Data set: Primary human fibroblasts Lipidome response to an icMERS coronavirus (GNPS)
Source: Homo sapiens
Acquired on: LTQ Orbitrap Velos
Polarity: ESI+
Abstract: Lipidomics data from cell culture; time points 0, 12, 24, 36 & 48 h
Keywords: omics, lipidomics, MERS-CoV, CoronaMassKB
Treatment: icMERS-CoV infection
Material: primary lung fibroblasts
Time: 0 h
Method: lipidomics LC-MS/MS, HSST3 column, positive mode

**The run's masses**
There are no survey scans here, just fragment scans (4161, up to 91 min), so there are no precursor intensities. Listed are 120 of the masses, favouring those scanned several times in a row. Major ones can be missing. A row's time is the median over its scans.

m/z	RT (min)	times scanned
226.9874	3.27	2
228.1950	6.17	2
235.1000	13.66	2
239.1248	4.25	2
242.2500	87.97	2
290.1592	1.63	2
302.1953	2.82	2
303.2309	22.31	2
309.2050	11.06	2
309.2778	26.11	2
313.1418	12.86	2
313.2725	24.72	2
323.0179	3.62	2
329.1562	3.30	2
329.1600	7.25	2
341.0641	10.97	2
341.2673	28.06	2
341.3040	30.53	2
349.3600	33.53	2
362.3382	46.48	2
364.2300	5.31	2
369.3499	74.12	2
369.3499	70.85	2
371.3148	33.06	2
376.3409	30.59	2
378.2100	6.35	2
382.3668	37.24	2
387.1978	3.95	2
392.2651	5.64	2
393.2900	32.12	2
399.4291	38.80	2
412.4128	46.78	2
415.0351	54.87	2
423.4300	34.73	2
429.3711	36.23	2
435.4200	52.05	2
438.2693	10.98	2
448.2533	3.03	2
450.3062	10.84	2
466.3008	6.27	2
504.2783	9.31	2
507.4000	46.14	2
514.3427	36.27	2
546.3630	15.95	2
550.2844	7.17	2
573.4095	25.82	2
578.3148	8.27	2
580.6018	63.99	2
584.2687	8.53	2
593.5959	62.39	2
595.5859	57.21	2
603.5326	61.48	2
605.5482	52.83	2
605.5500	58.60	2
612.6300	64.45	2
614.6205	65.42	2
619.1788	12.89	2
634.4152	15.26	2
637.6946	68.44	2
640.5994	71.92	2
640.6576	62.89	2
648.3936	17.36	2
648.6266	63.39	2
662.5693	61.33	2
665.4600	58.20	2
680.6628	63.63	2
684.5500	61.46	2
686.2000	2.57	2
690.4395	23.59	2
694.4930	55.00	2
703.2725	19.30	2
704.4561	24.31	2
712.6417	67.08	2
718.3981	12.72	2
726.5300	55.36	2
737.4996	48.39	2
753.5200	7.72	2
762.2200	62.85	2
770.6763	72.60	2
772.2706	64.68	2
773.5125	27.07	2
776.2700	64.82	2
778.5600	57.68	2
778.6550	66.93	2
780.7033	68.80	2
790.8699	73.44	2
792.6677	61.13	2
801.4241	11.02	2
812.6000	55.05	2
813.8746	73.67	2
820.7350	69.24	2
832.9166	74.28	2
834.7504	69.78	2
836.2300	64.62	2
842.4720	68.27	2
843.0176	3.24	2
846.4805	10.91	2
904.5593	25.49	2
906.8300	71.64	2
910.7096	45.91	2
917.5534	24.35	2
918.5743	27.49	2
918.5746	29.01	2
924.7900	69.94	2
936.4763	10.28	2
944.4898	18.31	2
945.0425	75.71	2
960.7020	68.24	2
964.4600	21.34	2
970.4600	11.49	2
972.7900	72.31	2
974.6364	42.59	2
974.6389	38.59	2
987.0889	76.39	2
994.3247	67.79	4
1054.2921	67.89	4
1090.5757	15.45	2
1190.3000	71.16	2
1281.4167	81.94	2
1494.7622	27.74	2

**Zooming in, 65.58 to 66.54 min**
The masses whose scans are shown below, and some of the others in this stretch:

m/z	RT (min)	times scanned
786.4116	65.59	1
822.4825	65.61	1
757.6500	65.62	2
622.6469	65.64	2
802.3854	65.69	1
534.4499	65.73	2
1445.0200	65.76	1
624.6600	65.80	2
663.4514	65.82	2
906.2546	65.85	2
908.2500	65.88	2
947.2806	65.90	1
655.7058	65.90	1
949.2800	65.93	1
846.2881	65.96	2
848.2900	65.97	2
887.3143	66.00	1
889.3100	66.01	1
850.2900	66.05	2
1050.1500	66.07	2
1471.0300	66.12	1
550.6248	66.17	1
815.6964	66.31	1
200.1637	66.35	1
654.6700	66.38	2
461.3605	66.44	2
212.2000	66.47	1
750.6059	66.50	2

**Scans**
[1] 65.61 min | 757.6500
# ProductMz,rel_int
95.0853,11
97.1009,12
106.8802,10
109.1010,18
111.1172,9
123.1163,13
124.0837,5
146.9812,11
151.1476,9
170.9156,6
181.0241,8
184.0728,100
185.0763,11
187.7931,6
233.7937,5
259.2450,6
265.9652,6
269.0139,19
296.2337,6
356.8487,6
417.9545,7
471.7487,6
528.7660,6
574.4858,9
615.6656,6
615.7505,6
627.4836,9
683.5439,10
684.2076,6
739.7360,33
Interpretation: Fragments with one fitting formula: 151.1476 C11H19+, 123.1163 C9H15+, 111.1172 C8H15+, 109.1010 C8H13+, 97.1009 C7H13+, 95.0853 C7H11+.

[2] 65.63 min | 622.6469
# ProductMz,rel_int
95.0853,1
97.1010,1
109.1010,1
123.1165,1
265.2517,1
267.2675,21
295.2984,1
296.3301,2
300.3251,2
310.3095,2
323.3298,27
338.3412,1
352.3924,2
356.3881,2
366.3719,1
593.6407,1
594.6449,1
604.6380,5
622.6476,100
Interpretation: Tentative composition C41H84NO2+. (p = 0.86).
Peak assignments:
  622.6476 = precursor
  604.6380 = C41H82NO+
  366.3719 = C24H48NO+
  356.3881 = C23H50NO+
  352.3924 = C24H50N+
  323.3298 = C22H43O+
  310.3095 = C20H40NO+
  300.3251 = C19H42NO+
  296.3301 = C20H42N+
  295.2984 = C20H39O+
  267.2675 = C18H35O+
  109.1010 = C8H13+
  95.0853 = C7H11+

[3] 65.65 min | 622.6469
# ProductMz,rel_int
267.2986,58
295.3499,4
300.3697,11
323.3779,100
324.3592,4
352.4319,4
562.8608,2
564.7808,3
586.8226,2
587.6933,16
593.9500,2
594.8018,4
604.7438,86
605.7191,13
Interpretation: Tentative composition C41H84NO2+. This scan alone may not settle the call.

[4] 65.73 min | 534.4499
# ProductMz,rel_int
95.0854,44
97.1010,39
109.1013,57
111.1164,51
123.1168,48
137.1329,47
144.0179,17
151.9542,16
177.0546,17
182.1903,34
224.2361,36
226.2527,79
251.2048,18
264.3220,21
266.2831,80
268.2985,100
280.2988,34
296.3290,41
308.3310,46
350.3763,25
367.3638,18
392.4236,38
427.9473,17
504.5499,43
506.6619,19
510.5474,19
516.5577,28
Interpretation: Tentative composition C33H60NO4+. (p = 0.80).
Peak assignments:
  392.4236 = C27H54N+
  350.3763 = C24H48N+
  308.3310 = C21H42N+
  296.3290 = C20H42N+
  280.2988 = C19H38N+
  268.2985 = C18H38N+
  266.2831 = C18H36N+
  226.2527 = C15H32N+
  224.2361 = C15H30N+
  182.1903 = C12H24N+
  177.0546 = C10H9O3+
  137.1329 = C10H17+
  123.1168 = C9H15+
  111.1164 = C8H15+
  109.1013 = C8H13+
  97.1010 = C7H13+
  95.0854 = C7H11+

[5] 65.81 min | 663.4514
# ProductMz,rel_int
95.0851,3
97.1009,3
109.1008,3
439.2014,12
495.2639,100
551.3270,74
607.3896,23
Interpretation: Likely Tris(2,4-di-tert-butylphenyl)phosphate, CC(C)(C)c1ccc(OP(=O)(Oc2ccc(C(C)(C)C)cc2C(C)(C)C)Oc2ccc(C(C)(C)C)cc2C(C)(C)C)c(C(C)(C)C)c1 or a close isomer (C42H63O4P, [M+H]+). (p = 0.75). Likely class: Organic phosphoric acids and derivatives.
Ranked candidates for C42H63O4P [M+H]+:
  Tris(2,4-di-tert-butylphenyl)phosphate, CC(C)(C)c1ccc(OP(=O)(Oc2ccc(C(C)(C)C)cc2C(C)(C)C)Oc2ccc(C(C)(C)C)cc2C(C)(C)C)c(C(C)(C)C)c1 0.40
  tris(3,5-ditert-butylphenyl) phosphate, CC(C)(C)c1cc(OP(=O)(Oc2cc(C(C)(C)C)cc(C(C)(C)C)c2)Oc2cc(C(C)(C)C)cc(C(C)(C)C)c2)cc(C(C)(C)C)c1 0.04
  not listed 0.56
Peak assignments:
  607.3896 = C38H56O4P+
  551.3270 = C34H48O4P+
  495.2639 = C30H40O4P+
  439.2014 = C26H32O4P+

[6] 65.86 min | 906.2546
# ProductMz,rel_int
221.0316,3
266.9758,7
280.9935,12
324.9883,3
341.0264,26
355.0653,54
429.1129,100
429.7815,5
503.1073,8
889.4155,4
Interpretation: Likely siloxane background ion. This scan alone may not settle the call. (p = 0.93)

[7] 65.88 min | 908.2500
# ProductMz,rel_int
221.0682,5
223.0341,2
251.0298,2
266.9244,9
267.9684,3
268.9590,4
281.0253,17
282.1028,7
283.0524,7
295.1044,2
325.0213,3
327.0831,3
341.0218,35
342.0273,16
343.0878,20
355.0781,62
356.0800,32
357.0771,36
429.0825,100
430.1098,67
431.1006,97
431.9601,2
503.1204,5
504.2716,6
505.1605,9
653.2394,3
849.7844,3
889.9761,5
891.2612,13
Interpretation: Likely siloxane background ion. This scan alone may not settle the call. (p = 0.93)

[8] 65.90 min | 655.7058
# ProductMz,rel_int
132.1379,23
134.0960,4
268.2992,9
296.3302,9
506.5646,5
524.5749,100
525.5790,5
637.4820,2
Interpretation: Likely inorganic or metal-containing ion. (p = 0.80)

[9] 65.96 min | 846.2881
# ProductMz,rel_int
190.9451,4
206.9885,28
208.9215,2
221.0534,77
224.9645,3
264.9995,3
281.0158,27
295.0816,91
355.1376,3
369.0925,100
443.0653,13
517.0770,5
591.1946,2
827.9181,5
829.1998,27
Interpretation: Likely siloxane background ion. This scan alone may not settle the call. (p = 0.93)

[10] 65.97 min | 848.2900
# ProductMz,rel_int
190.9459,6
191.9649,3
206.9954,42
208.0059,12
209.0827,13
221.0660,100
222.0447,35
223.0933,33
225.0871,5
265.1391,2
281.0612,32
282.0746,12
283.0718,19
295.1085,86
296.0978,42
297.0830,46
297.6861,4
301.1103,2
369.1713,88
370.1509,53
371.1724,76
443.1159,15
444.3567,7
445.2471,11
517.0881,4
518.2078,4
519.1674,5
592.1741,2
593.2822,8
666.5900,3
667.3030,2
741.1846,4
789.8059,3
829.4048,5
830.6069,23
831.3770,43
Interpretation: Likely siloxane background ion. This scan alone may not settle the call. (p = 0.93)

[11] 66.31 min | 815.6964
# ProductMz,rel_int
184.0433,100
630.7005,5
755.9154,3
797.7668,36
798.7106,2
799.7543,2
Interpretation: Tentatively the lipid SM 42:1;O2 (C47H96N2O6P, [M]+). (p = 0.69)

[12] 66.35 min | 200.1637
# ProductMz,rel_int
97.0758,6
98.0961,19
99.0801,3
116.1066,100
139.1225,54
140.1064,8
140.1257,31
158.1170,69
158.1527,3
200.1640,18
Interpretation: Ion C11H22NO2+, likely [M+H]+ of C11H21NO2; structure open. (p = 0.74).
Peak assignments:
  200.1640 = precursor
  158.1170 = C8H16NO2+
  140.1064 = C8H14NO+
  116.1066 = C6H14NO+
  98.0961 = C6H12N+

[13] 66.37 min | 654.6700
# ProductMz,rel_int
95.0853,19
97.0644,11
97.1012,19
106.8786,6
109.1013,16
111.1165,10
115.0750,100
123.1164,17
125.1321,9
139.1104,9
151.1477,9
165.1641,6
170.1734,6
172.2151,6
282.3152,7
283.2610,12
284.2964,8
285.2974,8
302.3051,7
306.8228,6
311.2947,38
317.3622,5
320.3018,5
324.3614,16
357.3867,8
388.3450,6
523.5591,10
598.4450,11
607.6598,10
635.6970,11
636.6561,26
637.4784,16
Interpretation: Tentative formulas, best first: C42H88NO3+, score 0.70. Top candidate: [M+H]+ of C42H87NO3. Under C42H88NO3+: fragment formulas: 324.3614 C22H46N+, 311.2947 C20H39O2+, 302.3051 C18H40NO2+, 283.2610 C18H35O2+, 282.3152 C19H40N+, 165.1641 C12H21+, 151.1477 C11H19+, 139.1104 C9H15O+, 125.1321 C9H17+, 123.1164 C9H15+, 115.0750 C6H11O2+, 111.1165 C8H15+, 109.1013 C8H13+, 97.1012 C7H13+, 97.0644 C6H9O+, 95.0853 C7H11+.

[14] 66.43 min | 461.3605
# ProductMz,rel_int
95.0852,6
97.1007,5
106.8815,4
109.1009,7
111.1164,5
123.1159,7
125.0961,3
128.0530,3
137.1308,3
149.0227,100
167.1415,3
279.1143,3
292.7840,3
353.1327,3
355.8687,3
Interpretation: Ion C29H49O4+, likely [M+H]+ of C29H48O4; structure open. (p = 0.89). Likely class: Benzene and substituted derivatives.
Ranked candidates for C29H48O4 [M+H]+:
  1-O-decyl 2-O-undecyl benzene-1,2-dicarboxylate, CCCCCCCCCCCOC(=O)c1ccccc1C(=O)OCCCCCCCCCC 0.19
  2-henicosoxycarbonylbenzoic acid, CCCCCCCCCCCCCCCCCCCCCOC(=O)c1ccccc1C(=O)O 0.07
  1-O-decyl 2-O-(9-methyldecyl) benzene-1,2-dicarboxylate, CCCCCCCCCCOC(=O)c1ccccc1C(=O)OCCCCCCCCC(C)C 0.03
  not listed 0.71
Peak assignments:
  149.0227 = C8H5O3+
  123.1159 = C9H15+
  111.1164 = C8H15+
  109.1009 = C8H13+
  97.1007 = C7H13+
  95.0852 = C7H11+

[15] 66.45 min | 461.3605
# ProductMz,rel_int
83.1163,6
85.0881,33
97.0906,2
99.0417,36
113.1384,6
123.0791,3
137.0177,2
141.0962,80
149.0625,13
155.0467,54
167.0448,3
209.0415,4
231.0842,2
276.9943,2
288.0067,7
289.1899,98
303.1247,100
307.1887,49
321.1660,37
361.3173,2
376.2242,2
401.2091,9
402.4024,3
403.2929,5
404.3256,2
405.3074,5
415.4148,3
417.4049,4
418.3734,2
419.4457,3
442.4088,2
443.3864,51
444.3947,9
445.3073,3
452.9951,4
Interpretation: Ion formula C29H49O4+; adduct and structure open. This scan alone may not settle the call. Much of the strong signal is not assigned to this ion.

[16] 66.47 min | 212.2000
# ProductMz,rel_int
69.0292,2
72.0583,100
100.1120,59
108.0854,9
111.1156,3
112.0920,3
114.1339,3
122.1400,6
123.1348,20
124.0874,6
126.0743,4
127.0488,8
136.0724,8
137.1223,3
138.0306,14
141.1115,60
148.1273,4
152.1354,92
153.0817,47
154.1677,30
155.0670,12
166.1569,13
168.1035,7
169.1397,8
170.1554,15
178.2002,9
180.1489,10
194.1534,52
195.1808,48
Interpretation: Tentative composition C13H26NO+. Much of the strong signal is not assigned to this ion.

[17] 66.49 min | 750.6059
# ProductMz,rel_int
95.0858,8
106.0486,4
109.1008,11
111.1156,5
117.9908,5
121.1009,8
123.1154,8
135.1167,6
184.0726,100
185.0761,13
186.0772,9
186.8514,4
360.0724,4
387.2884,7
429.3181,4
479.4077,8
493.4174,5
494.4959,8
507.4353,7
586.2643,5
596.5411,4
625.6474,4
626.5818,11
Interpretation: Fragments with one fitting formula: 135.1167 C10H15+, 121.1009 C9H13+, 109.1008 C8H13+, 95.0858 C7H11+.

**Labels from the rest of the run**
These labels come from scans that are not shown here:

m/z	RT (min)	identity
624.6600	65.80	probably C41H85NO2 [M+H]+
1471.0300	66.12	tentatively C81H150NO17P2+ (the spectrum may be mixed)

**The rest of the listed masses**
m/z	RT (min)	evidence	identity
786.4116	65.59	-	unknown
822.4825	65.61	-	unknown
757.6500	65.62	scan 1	unknown
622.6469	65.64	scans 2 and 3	tentatively C41H84NO2+
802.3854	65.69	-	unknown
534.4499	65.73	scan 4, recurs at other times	tentatively C33H60NO4+ (perhaps background, or a peak's tail)
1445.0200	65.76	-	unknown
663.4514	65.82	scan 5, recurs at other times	likely Tris(2,4-di-tert-butylphenyl)phosphate or an isomer, C42H63O4P [M+H]+, usually a lab contaminant (perhaps background, or a peak's tail)
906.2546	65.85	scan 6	probably a siloxane background ion
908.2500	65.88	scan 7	probably a siloxane background ion
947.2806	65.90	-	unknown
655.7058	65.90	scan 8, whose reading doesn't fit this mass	unknown
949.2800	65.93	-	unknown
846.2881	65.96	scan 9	probably a siloxane background ion
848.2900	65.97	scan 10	probably a siloxane background ion
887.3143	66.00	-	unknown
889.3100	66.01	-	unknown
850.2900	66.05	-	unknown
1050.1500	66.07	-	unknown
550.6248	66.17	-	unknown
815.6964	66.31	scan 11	tentatively SM 42:1;O2, C47H96N2O6P [M]+
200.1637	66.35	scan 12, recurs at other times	probably C11H21NO2 [M+H]+ (perhaps background, or a peak's tail)
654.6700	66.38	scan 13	unknown
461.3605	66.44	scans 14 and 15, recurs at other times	probably C29H48O4 [M+H]+ (perhaps background, or a peak's tail)
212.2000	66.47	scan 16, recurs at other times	tentatively C13H26NO+ (the spectrum may be mixed) (perhaps background, or a peak's tail)
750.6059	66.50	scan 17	unknown